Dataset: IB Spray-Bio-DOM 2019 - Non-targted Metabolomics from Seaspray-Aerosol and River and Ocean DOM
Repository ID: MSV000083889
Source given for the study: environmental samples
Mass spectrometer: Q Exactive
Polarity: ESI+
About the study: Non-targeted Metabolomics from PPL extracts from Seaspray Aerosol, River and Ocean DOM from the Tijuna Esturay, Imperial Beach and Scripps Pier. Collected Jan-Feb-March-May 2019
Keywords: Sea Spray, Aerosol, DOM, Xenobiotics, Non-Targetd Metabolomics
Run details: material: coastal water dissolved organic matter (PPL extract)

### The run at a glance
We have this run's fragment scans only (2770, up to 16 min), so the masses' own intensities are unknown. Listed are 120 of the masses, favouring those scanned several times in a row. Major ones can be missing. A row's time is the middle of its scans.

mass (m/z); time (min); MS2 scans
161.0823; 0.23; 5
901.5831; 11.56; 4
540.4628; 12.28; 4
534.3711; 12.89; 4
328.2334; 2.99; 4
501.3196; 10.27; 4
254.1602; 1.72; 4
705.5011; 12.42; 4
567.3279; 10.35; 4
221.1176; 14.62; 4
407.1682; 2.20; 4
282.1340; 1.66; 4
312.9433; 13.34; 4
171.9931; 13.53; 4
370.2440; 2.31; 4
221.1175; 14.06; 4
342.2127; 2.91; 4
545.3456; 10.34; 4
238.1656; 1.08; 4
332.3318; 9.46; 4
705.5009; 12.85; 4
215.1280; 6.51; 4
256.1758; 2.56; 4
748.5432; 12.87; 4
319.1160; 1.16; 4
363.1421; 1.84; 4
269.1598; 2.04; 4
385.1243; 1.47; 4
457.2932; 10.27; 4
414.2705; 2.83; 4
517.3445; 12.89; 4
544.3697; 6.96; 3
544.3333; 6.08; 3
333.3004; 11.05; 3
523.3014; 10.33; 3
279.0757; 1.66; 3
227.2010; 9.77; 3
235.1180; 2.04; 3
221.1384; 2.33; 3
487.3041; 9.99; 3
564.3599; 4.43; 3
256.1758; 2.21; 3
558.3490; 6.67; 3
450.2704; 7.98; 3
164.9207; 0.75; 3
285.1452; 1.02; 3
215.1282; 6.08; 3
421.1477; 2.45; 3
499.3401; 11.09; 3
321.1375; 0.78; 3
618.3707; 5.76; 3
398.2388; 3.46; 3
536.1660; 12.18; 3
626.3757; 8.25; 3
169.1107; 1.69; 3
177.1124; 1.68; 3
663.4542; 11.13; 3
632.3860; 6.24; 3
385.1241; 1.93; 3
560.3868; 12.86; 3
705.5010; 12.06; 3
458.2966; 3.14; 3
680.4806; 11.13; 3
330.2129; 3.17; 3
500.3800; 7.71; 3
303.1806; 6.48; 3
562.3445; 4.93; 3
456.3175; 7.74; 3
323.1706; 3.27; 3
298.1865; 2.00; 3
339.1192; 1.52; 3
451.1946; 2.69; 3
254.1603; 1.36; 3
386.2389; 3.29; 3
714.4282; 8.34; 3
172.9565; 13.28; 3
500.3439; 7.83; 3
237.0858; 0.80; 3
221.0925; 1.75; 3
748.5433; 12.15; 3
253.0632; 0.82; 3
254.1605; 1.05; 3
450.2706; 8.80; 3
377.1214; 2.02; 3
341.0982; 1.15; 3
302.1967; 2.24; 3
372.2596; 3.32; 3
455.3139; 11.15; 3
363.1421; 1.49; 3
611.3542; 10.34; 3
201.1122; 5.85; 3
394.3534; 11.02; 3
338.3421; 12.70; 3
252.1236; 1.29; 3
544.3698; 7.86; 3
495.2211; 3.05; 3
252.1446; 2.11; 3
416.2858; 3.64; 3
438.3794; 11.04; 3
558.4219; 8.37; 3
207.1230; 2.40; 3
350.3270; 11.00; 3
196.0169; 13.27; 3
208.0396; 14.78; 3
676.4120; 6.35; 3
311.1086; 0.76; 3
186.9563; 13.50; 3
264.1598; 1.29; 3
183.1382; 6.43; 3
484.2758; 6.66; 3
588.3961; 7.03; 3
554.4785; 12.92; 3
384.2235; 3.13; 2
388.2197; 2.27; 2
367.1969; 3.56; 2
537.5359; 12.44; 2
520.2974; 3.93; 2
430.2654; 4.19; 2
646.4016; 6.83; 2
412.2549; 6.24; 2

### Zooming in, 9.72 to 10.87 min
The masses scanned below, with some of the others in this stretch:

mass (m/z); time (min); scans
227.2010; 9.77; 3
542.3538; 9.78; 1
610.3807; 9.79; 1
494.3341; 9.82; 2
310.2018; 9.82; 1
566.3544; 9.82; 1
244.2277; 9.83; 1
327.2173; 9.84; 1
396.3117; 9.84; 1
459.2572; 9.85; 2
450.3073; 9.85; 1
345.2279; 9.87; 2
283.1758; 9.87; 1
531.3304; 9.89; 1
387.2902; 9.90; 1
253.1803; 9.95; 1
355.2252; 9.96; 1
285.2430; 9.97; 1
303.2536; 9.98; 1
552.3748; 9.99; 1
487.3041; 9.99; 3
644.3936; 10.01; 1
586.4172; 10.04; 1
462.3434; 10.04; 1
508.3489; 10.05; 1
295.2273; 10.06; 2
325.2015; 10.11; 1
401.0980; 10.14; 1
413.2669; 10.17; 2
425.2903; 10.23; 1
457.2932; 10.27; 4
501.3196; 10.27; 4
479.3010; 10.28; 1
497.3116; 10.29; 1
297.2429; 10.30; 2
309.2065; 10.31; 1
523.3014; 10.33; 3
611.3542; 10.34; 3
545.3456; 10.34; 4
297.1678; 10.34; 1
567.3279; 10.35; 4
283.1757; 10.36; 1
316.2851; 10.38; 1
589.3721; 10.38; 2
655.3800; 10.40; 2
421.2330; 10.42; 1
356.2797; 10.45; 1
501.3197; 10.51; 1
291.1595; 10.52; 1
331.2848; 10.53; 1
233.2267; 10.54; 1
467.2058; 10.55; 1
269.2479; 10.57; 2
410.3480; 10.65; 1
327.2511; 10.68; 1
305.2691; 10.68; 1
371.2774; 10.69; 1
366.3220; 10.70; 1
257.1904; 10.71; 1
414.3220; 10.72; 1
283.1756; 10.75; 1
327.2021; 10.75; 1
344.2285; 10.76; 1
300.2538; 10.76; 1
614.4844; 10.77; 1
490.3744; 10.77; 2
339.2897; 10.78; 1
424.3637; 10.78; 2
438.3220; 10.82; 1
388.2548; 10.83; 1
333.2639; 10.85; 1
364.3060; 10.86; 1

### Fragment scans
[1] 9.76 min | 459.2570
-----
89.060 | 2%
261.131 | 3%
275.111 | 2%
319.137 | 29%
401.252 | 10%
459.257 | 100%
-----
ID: [M+Na]+ of C21H40O9, probably CCCCCCCCC(=O)OCCOCCOCCOCCOCCOCC(=O)O. (p = 0.73).
Structure candidates for C21H40O9 [M+Na]+, most likely first: CCCCCCCCC(=O)OCCOCCOCCOCCOCCOCC(=O)O 0.73; other 0.27
Assigned peaks: 459.257: C21H40NaO9+ (precursor); 401.252: C19H38NaO7+ (loss of C2H2O2); 319.137: C12H24NaO8+; 275.111: C10H20NaO7+; 261.131: C10H22NaO6+; 89.060: C4H9O2+

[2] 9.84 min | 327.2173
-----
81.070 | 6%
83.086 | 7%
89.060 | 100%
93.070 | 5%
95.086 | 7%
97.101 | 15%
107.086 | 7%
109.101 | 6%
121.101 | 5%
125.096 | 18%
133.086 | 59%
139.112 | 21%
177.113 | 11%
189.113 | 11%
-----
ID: Best ion formula, uncertain: C18H31O5+. (p = 0.72).
Assigned peaks: 189.113: C9H17O4+; 139.112: C9H15O+; 125.096: C8H13O+; 121.101: C9H13+; 109.101: C8H13+; 107.086: C8H11+; 97.101: C7H13+; 95.086: C7H11+; 93.070: C7H9+; 83.086: C6H11+; 81.070: C6H9+

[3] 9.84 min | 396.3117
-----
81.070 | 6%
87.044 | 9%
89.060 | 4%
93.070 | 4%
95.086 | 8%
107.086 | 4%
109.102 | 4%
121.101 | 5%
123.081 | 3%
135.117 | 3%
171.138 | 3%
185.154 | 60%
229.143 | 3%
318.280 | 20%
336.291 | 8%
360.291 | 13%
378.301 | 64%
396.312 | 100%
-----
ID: Composition C23H42NO4+; not identified further. (p = 1.00).
Assigned peaks: 396.312: C23H42NO4+ (precursor); 378.301: C23H40NO3+ (loss of H2O); 360.291: C23H38NO2+ (loss of 2 H2O); 336.291: C21H38NO2+ (loss of C2H4O2); 318.280: C21H36NO+ (loss of C2H6O3); 229.143: C12H21O4+; 185.154: C11H21O2+; 171.138: C10H19O2+; 135.117: C10H15+; 123.081: C8H11O+; 121.101: C9H13+; 109.102: C8H13+; 107.086: C8H11+; 95.086: C7H11+; 93.070: C7H9+; 87.044: C4H7O2+; 81.070: C6H9+

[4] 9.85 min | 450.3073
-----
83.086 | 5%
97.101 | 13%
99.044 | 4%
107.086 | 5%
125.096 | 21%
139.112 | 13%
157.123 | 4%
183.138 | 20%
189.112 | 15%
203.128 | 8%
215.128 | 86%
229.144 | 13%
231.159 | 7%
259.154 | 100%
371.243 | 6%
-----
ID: C22H44NO8+; most likely C22H40O8 as [M+NH4]+. No structure assigned. (p = 0.97).
Assigned peaks: 371.243: C20H35O6+; 259.154: C13H23O5+; 231.159: C12H23O4+; 229.144: C12H21O4+; 215.128: C11H19O4+; 203.128: C10H19O4+; 189.112: C9H17O4+; 183.138: C11H19O2+; 157.123: C9H17O2+; 139.112: C9H15O+; 125.096: C8H13O+; 107.086: C8H11+; 99.044: C5H7O2+; 97.101: C7H13+; 83.086: C6H11+

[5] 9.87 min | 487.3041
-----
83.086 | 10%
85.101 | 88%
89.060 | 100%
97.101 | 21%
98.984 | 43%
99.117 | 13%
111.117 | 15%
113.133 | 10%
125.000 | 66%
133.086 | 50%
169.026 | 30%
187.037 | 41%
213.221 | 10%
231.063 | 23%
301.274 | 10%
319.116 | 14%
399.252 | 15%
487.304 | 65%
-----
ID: C22H48O9P+; most likely C22H47O9P as [M+H]+. No structure assigned. (p = 0.97). Likely class: Organic phosphoric acids and derivatives.
Structure candidates for C22H47O9P [M+H]+, most likely first: CCCCCCCCCCCCOCCOCCOCCOCCOCCOP(=O)(O)O 0.29; other 0.71
Assigned peaks: 487.304: C22H48O9P+ (precursor); 399.252: C18H40O7P+ (loss of C4H8O2); 319.116: C10H24O9P+; 301.274: C18H37O3+; 231.063: C6H16O7P+; 213.221: C14H29O+; 187.037: C4H12O6P+; 169.026: C4H10O5P+; 125.000: C2H6O4P+; 113.133: C8H17+; 111.117: C8H15+; 99.117: C7H15+; 98.984: H4O4P+; 97.101: C7H13+; 89.060: C4H9O2+; 85.101: C6H13+; 83.086: C6H11+

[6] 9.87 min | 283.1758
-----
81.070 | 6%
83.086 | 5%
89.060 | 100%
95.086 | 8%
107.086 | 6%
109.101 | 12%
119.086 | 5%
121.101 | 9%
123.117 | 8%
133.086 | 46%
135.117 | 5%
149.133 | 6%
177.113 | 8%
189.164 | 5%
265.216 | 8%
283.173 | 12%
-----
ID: C12H26O7, [M+H]+: Hexaethylene glycol or an isomer (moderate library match). OCCOCCOCCOCCOCCOCCO. Class: Organic oxygen compounds / Organooxygen compounds.
Assigned peaks: 283.173: C12H27O7+ (precursor); 89.060: C4H9O2+

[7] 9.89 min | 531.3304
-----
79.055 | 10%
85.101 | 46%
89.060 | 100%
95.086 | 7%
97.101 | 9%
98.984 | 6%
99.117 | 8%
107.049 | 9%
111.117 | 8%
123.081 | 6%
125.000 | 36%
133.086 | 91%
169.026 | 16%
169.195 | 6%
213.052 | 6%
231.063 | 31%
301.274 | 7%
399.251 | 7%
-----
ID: By mass alone: 169.195 C12H25+, 123.081 C8H11O+, 111.117 C8H15+, 107.049 C7H7O+, 99.117 C7H15+, 97.101 C7H13+, 95.086 C7H11+, 89.060 C4H9O2+, 85.101 C6H13+, 79.055 C6H7+. Commonly read as 89.060 (polyethylene glycol unit), though other structures fit. Formula candidates: C29H48NaO7+, score 0.30. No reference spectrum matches.

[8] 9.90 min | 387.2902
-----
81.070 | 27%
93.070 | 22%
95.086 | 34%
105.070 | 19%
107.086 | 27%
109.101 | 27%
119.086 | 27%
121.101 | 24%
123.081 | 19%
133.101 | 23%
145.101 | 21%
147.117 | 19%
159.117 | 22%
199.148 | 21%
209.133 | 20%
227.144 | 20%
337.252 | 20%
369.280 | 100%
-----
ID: Tentatively Cholic Acid, Methyl Ester, COC(=O)CCC(C)C1CCC2C3C(O)CC4CC(O)CCC4(C)C3CC(O)C12C or a related isomer (C25H42O5, [M+H-2H2O]+). (p = 0.54). Likely class: Steroids and steroid derivatives.
Assigned peaks: 369.280: C25H37O2+ (loss of H2O); 337.252: C24H33O+; 227.144: C16H19O+; 209.133: C16H17+; 199.148: C15H19+; 159.117: C12H15+; 147.117: C11H15+; 145.101: C11H13+; 123.081: C8H11O+; 121.101: C9H13+; 119.086: C9H11+; 109.101: C8H13+; 107.086: C8H11+; 105.070: C8H9+; 95.086: C7H11+; 93.070: C7H9+; 81.070: C6H9+

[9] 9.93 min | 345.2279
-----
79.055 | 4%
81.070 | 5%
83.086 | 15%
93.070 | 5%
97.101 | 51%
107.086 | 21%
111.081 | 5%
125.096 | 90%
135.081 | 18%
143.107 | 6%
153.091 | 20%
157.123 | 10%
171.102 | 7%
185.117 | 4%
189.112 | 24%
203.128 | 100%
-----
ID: C18H33O6+; most likely C18H32O6 as [M+H]+. No structure assigned. (p = 0.98).
Assigned peaks: 203.128: C10H19O4+; 189.112: C9H17O4+; 185.117: C10H17O3+; 171.102: C9H15O3+; 157.123: C9H17O2+; 153.091: C9H13O2+; 143.107: C8H15O2+; 135.081: C9H11O+; 125.096: C8H13O+; 111.081: C7H11O+; 107.086: C8H11+; 97.101: C7H13+; 93.070: C7H9+; 83.086: C6H11+; 81.070: C6H9+; 79.055: C6H7+

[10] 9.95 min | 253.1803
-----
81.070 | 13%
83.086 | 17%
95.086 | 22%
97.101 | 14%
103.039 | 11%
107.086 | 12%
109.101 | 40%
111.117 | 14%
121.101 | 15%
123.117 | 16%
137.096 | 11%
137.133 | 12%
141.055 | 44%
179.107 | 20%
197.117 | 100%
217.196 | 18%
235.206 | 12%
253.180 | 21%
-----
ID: C15H25O3+; most likely C15H24O3 as [M+H]+. No structure assigned. (p = 0.91).
Assigned peaks: 253.180: C15H25O3+ (precursor); 197.117: C11H17O3+ (loss of C4H8); 179.107: C11H15O2+ (loss of C4H10O); 141.055: C7H9O3+; 137.133: C10H17+; 137.096: C9H13O+; 123.117: C9H15+; 121.101: C9H13+; 111.117: C8H15+; 109.101: C8H13+; 107.086: C8H11+; 103.039: C4H7O3+; 97.101: C7H13+; 95.086: C7H11+; 83.086: C6H11+; 81.070: C6H9+

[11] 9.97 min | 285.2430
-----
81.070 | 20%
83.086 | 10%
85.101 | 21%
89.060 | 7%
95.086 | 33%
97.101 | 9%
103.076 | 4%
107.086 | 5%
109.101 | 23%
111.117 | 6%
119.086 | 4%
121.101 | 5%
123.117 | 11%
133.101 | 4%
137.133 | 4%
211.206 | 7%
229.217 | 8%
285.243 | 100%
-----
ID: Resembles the [M+H-H2O]+ spectrum of MG 18:1 (m/z 339.2894); the precursor differs by -C4H6. Ion formula C17H33O3+. The link is tentative.
Assigned peaks: 285.243: C17H33O3+ (precursor); 229.217: C14H29O2+ (loss of C3H4O); 211.206: C14H27O+ (loss of C3H6O2); 137.133: C10H17+; 123.117: C9H15+; 121.101: C9H13+; 111.117: C8H15+; 109.101: C8H13+; 107.086: C8H11+; 97.101: C7H13+; 95.086: C7H11+; 85.101: C6H13+; 83.086: C6H11+; 81.070: C6H9+

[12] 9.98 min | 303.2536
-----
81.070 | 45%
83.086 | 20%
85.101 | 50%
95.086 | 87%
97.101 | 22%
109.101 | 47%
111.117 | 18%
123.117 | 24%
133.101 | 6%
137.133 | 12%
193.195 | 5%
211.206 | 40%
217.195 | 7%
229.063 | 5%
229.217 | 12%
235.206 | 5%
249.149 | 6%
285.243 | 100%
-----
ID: [M+H]+ of C17H34O4. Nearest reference: MG 14:0; the fit is partial.
Assigned peaks: 285.243: C17H33O3+ (loss of H2O); 229.217: C14H29O2+ (loss of C3H6O2); 211.206: C14H27O+ (loss of C3H8O3); 193.195: C14H25+; 137.133: C10H17+; 123.117: C9H15+; 111.117: C8H15+; 109.101: C8H13+; 97.101: C7H13+; 95.086: C7H11+; 85.101: C6H13+; 83.086: C6H11+; 81.070: C6H9+

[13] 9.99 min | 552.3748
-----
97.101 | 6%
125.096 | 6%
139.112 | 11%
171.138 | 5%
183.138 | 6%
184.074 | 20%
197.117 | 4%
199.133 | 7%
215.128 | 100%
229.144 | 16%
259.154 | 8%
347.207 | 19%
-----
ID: C27H54NO10+; most likely C27H50O10 as [M+NH4]+. No structure assigned. (p = 0.99).
Assigned peaks: 347.207: C17H31O7+; 259.154: C13H23O5+; 229.144: C12H21O4+; 215.128: C11H19O4+; 199.133: C11H19O3+; 197.117: C11H17O3+; 183.138: C11H19O2+; 171.138: C10H19O2+; 139.112: C9H15O+; 125.096: C8H13O+; 97.101: C7H13+

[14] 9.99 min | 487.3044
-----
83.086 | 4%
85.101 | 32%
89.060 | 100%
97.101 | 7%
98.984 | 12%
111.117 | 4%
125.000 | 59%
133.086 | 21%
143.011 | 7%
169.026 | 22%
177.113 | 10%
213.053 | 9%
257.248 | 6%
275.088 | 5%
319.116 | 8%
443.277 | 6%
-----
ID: C22H48O9P+; most likely C22H47O9P as [M+H]+. No structure assigned. (p = 0.99). Likely class: Organic phosphoric acids and derivatives.
Structure candidates for C22H47O9P [M+H]+, most likely first: CCCCCCCCCCCCOCCOCCOCCOCCOCCOP(=O)(O)O 0.29; other 0.71
Assigned peaks: 443.277: C20H44O8P+ (loss of C2H4O); 319.116: C10H24O9P+; 257.248: C16H33O2+; 213.053: C6H14O6P+; 169.026: C4H10O5P+; 143.011: C2H8O5P+; 125.000: C2H6O4P+; 111.117: C8H15+; 98.984: H4O4P+; 97.101: C7H13+; 89.060: C4H9O2+; 85.101: C6H13+; 83.086: C6H11+

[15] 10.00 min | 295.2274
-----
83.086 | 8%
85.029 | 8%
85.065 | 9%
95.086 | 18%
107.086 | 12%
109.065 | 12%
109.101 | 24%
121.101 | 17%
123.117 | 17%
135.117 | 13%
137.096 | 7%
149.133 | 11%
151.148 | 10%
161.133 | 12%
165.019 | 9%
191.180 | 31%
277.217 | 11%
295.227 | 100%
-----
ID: Composition C18H31O3+; not identified further. (p = 1.00).
Assigned peaks: 295.227: C18H31O3+ (precursor); 277.217: C18H29O2+ (loss of H2O); 191.180: C14H23+; 161.133: C12H17+; 151.148: C11H19+; 149.133: C11H17+; 137.096: C9H13O+; 135.117: C10H15+; 123.117: C9H15+; 121.101: C9H13+; 109.101: C8H13+; 109.065: C7H9O+; 107.086: C8H11+; 95.086: C7H11+; 85.065: C5H9O+; 85.029: C4H5O2+; 83.086: C6H11+

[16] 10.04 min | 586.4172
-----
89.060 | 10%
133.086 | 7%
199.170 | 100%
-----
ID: [M+NH4]+ of C28H56O11, probably CCCCCCCCCC(=O)OCCOCCOCCOCCOCCOCCOCCOCCOCCO. (p = 0.71). Likely class: Fatty Acyls.
Structure candidates for C28H56O11 [M+NH4]+, most likely first: CCCCCCCCCC(=O)OCCOCCOCCOCCOCCOCCOCCOCCOCCO 0.71; other 0.29
Assigned peaks: 199.170: C12H23O2+ (*CCOC(=O)CCCCCCCCC); 89.060: C4H9O2+ (*CCOCCO)

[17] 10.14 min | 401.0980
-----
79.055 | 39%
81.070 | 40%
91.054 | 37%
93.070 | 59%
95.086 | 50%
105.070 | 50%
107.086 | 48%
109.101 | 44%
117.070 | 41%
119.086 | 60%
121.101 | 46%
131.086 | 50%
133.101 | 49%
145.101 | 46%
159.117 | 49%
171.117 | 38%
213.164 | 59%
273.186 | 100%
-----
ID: By mass alone: 171.117 C13H15+, 159.117 C12H15+, 145.101 C11H13+, 131.086 C10H11+, 121.101 C9H13+, 119.086 C9H11+, 117.070 C9H9+, 109.101 C8H13+, 107.086 C8H11+, 105.070 C8H9+, 95.086 C7H11+, 93.070 C7H9+, 91.054 C7H7+, 81.070 C6H9+, 79.055 C6H7+. Commonly read as 91.054 (benzyl or tropylium), though other structures fit. Formula: undetermined. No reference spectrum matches.

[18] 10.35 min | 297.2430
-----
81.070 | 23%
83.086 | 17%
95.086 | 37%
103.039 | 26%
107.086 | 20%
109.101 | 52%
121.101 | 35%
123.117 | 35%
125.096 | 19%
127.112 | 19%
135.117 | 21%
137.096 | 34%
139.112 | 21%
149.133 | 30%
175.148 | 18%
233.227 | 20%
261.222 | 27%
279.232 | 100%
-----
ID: C18H33O3+; most likely C18H32O3 as [M+H]+. No structure assigned. (p = 0.74).
Assigned peaks: 279.232: C18H31O2+ (loss of H2O); 261.222: C18H29O+ (loss of 2 H2O); 233.227: C17H29+ (loss of CH2O2 + H2O); 149.133: C11H17+; 139.112: C9H15O+; 137.096: C9H13O+; 135.117: C10H15+; 127.112: C8H15O+; 125.096: C8H13O+; 123.117: C9H15+; 121.101: C9H13+; 109.101: C8H13+; 107.086: C8H11+; 103.039: C4H7O3+; 95.086: C7H11+; 83.086: C6H11+; 81.070: C6H9+

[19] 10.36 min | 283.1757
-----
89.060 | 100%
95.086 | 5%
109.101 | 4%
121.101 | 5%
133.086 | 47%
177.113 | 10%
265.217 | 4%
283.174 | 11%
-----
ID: [M+H]+ of C12H26O7. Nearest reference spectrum Hexaethylene glycol, OCCOCCOCCOCCOCCOCCO; the fit is partial, so an isomer is as likely. (Organic oxygen compounds > Organooxygen compounds).
Assigned peaks: 283.174: C12H27O7+ (precursor); 89.060: C4H9O2+

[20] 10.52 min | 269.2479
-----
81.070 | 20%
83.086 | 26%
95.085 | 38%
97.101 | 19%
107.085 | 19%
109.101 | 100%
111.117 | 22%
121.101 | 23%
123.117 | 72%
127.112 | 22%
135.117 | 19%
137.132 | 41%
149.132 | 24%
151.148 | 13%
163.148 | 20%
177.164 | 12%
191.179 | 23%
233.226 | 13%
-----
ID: C17H33O2+; most likely C17H32O2 as [M+H]+. No structure assigned. (p = 0.83).
Assigned peaks: 233.226: C17H29+ (loss of 2 H2O); 191.179: C14H23+; 151.148: C11H19+; 137.132: C10H17+; 135.117: C10H15+; 127.112: C8H15O+; 123.117: C9H15+; 121.101: C9H13+; 111.117: C8H15+; 109.101: C8H13+; 107.085: C8H11+; 97.101: C7H13+; 95.085: C7H11+; 83.086: C6H11+; 81.070: C6H9+

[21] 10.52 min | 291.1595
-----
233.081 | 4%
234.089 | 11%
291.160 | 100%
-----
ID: C17H23O4+; most likely C17H22O4 as [M+H]+. No structure assigned. (p = 0.90).
Assigned peaks: 291.160: C17H23O4+ (precursor); 234.089: C13H14O4+•; 233.081: C13H13O4+ (loss of C4H10)

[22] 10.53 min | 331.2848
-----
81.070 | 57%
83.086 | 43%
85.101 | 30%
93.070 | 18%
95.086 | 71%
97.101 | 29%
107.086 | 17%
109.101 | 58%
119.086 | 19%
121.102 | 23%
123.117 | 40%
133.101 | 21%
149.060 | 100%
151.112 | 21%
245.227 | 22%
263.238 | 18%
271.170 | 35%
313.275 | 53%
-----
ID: C19H39O4+; most likely C19H38O4 as [M+H]+. No structure assigned. (p = 0.96).
Assigned peaks: 313.275: C19H37O3+ (loss of H2O); 263.238: C18H31O+; 245.227: C18H29+; 151.112: C10H15O+; 123.117: C9H15+; 121.102: C9H13+; 119.086: C9H11+; 109.101: C8H13+; 107.086: C8H11+; 97.101: C7H13+; 95.086: C7H11+; 93.070: C7H9+; 85.101: C6H13+; 83.086: C6H11+; 81.070: C6H9+

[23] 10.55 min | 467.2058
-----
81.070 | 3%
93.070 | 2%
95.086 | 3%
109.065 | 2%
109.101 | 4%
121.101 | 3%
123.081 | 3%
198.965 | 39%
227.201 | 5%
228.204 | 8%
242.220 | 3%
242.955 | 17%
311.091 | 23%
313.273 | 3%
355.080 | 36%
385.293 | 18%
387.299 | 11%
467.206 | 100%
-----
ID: By mass alone: 123.081 C8H11O+, 121.101 C9H13+, 109.101 C8H13+, 109.065 C7H9O+, 95.086 C7H11+, 93.070 C7H9+, 81.070 C6H9+. Formula: undetermined. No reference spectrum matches.

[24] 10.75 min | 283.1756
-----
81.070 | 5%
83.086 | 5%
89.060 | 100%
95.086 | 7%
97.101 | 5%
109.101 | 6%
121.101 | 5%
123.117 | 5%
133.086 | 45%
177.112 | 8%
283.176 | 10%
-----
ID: C12H26O7, [M+H]+: Hexaethylene glycol or an isomer (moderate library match). OCCOCCOCCOCCOCCOCCO.
Assigned peaks: 283.176: C12H27O7+ (precursor); 89.060: C4H9O2+

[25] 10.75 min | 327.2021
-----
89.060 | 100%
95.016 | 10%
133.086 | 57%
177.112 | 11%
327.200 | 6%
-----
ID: heptaethylene glycol, OCCOCCOCCOCCOCCOCCOCCO; C14H30O8, [M+H]+. No standard was run. (p = 0.94).
Structure candidates for C14H30O8 [M+H]+, most likely first: heptaethylene glycol, OCCOCCOCCOCCOCCOCCOCCO 0.94; other 0.06
Assigned peaks: 327.200: C14H31O8+ (precursor); 89.060: C4H9O2+ (*CCOCCO)

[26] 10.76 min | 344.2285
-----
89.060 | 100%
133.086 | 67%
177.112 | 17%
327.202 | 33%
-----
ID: heptaethylene glycol, OCCOCCOCCOCCOCCOCCOCCO or a close isomer (C14H30O8, [M+NH4]+). (p = 0.98). Likely class: Organooxygen compounds.
Structure candidates for C14H30O8 [M+NH4]+, most likely first: heptaethylene glycol, OCCOCCOCCOCCOCCOCCOCCO 0.48; other 0.52
Assigned peaks: 327.202: C14H31O8+ (loss of NH3); 89.060: C4H9O2+

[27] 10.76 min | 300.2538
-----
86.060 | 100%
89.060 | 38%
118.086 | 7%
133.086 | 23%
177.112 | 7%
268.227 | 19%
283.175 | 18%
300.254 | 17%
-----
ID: C17H34NO3+; most likely C17H33NO3 as [M+H]+. No structure assigned. (p = 0.80).
Assigned peaks: 300.254: C17H34NO3+ (precursor); 268.227: C16H30NO2+ (loss of CH4O); 118.086: C5H12NO2+; 86.060: C4H8NO+

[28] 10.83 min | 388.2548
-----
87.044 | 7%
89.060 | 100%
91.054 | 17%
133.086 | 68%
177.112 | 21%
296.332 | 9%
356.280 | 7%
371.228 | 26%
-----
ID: Octaethylene glycol, OCCOCCOCCOCCOCCOCCOCCOCCO or a close isomer (C16H34O9, [M+NH4]+). (p = 0.91). Likely class: Organooxygen compounds.
Structure candidates for C16H34O9 [M+NH4]+, most likely first: Octaethylene glycol, OCCOCCOCCOCCOCCOCCOCCOCCO 0.44; other 0.56
Assigned peaks: 371.228: C16H35O9+ (loss of NH3); 91.054: C7H7+; 89.060: C4H9O2+; 87.044: C4H7O2+

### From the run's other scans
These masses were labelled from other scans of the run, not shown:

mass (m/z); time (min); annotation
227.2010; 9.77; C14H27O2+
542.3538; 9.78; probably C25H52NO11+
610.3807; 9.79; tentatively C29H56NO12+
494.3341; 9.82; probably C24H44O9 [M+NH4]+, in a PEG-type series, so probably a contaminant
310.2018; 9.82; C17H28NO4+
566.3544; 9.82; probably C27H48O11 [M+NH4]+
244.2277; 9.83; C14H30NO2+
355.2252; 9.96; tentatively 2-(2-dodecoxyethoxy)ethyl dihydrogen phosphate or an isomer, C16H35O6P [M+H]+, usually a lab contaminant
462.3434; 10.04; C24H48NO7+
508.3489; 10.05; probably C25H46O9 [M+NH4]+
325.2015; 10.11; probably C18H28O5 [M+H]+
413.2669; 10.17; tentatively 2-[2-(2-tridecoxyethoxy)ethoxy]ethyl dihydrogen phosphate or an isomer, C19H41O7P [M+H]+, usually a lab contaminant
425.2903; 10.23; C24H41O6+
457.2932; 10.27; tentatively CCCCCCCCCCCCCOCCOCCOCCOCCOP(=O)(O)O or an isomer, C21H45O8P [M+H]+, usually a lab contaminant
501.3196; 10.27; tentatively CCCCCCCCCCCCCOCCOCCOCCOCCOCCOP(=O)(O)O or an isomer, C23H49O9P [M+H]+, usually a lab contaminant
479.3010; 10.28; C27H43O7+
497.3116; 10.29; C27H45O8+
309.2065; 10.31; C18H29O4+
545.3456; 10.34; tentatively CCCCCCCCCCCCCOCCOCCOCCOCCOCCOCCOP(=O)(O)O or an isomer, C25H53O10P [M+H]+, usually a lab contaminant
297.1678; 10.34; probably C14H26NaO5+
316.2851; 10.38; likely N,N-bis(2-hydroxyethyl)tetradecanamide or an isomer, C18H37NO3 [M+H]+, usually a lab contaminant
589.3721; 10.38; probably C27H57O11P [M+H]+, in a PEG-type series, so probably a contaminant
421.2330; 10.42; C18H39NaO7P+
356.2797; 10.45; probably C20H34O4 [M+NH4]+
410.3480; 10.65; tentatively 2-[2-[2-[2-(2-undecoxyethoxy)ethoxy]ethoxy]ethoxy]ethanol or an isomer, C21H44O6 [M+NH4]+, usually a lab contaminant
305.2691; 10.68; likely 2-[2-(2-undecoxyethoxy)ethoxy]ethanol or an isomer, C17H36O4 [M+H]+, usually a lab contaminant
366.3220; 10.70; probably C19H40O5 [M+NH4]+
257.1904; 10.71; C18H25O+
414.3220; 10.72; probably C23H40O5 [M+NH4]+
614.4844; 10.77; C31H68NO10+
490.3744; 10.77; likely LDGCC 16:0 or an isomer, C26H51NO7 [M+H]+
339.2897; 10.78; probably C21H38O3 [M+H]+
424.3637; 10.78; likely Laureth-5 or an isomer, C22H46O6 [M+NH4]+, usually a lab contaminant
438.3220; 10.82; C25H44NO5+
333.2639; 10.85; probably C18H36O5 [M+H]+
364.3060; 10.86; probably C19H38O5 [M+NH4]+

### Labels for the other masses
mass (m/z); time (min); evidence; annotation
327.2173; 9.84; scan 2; tentatively C18H31O5+
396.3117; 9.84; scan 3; C23H42NO4+
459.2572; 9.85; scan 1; likely CCCCCCCCC(=O)OCCOCCOCCOCCOCCOCC(=O)O, C21H40O9 [M+Na]+, usually a lab contaminant
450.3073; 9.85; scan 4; probably C22H40O8 [M+NH4]+, in a PEG-type series, so probably a contaminant
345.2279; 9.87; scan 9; probably C18H32O6 [M+H]+
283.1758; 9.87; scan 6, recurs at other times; tentatively Hexaethylene glycol or an isomer, C12H26O7 [M+H]+, usually a lab contaminant (perhaps background, or a peak's tail)
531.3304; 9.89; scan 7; unlabelled
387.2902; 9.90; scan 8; tentatively Cholic Acid, Methyl Ester or an isomer, C25H42O5 [M+H-2H2O]+
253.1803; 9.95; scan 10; probably C15H24O3 [M+H]+
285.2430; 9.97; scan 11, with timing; probably [M+H-H2O]+ of the molecule that gives 303.2536 (tentatively MG 14:0 or an isomer)
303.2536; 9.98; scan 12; tentatively MG 14:0 or an isomer, C17H34O4 [M+H]+
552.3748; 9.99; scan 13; probably C27H50O10 [M+NH4]+
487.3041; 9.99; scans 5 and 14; probably C22H47O9P [M+H]+
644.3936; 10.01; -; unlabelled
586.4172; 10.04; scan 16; likely CCCCCCCCCC(=O)OCCOCCOCCOCCOCCOCCOCCOCCOCCO, C28H56O11 [M+NH4]+, usually a lab contaminant
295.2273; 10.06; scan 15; C18H31O3+
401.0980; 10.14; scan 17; unlabelled
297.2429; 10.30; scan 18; probably C18H32O3 [M+H]+
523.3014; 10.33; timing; probably [M+Na]+ of the molecule that gives 501.3196 (tentatively CCCCCCCCCCCCCOCCOCCOCCOCCOCCOP(=O)(O)O or an isomer), usually a lab contaminant
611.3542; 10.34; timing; probably [M+Na]+ of the molecule that gives 589.3721 (C27H57O11P), in a PEG-type series, so probably a contaminant
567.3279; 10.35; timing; probably [M+Na]+ of the molecule that gives 545.3456 (tentatively CCCCCCCCCCCCCOCCOCCOCCOCCOCCOCCOP(=O)(O)O or an isomer), usually a lab contaminant
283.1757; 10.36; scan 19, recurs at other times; tentatively Hexaethylene glycol or an isomer, C12H26O7 [M+H]+, usually a lab contaminant (perhaps background, or a peak's tail)
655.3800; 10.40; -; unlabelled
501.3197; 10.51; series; probably an ethoxylated polymer, in a series 44.026 Da apart in neutral mass
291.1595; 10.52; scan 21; probably C17H22O4 [M+H]+
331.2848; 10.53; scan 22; probably C19H38O4 [M+H]+
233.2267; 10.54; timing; probably [M+H-2H2O]+ of the molecule that gives 269.2479 (C17H32O2)
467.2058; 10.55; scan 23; unlabelled
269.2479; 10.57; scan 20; probably C17H32O2 [M+H]+
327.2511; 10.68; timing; probably [M+Na]+ of the molecule that gives 305.2691 (likely 2-[2-(2-undecoxyethoxy)ethoxy]ethanol or an isomer), usually a lab contaminant
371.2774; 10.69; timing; probably [M+Na]+ of the molecule that gives 366.3220 (C19H40O5)
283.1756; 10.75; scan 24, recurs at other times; tentatively Hexaethylene glycol or an isomer, C12H26O7 [M+H]+, usually a lab contaminant (perhaps background, or a peak's tail)
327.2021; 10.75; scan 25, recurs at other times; heptaethylene glycol, C14H30O8 [M+H]+, usually a lab contaminant (perhaps background, or a peak's tail)
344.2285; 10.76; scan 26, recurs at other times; heptaethylene glycol or an isomer, C14H30O8 [M+NH4]+, usually a lab contaminant (perhaps background, or a peak's tail)
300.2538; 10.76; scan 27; probably C17H33NO3 [M+H]+
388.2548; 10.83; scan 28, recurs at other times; Octaethylene glycol or an isomer, C16H34O9 [M+NH4]+, usually a lab contaminant (perhaps background, or a peak's tail)

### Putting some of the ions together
- At 9.98 min, 2 masses probably come from one molecule, tentatively MG 14:0 or an isomer (C17H34O4): 303.2536 [M+H]+ and 285.2430 [M+H-H2O]+.
- At 10.27 min, 2 masses probably come from one molecule, tentatively CCCCCCCCCCCCCOCCOCCOCCOCCOCCOP(=O)(O)O or an isomer (C23H49O9P), usually a lab contaminant: 501.3196 [M+H]+ and 523.3014 [M+Na]+.
- At 10.34 min, 2 masses probably come from one molecule, tentatively CCCCCCCCCCCCCOCCOCCOCCOCCOCCOCCOP(=O)(O)O or an isomer (C25H53O10P), usually a lab contaminant: 545.3456 [M+H]+ and 567.3279 [M+Na]+.
- At 10.38 min, 2 masses probably come from one molecule, C27H57O11P, in a PEG-type series, so probably a contaminant: 589.3721 [M+H]+ and 611.3542 [M+Na]+.
- At 10.57 min, 2 masses probably come from one molecule, C17H32O2: 269.2479 [M+H]+ and 233.2267 [M+H-2H2O]+.
- At 10.68 min, 2 masses probably come from one molecule, likely 2-[2-(2-undecoxyethoxy)ethoxy]ethanol or an isomer (C17H36O4), usually a lab contaminant: 305.2691 [M+H]+ and 327.2511 [M+Na]+.
- At 10.70 min, 2 masses probably come from one molecule, C19H40O5: 366.3220 [M+NH4]+ and 371.2774 [M+Na]+.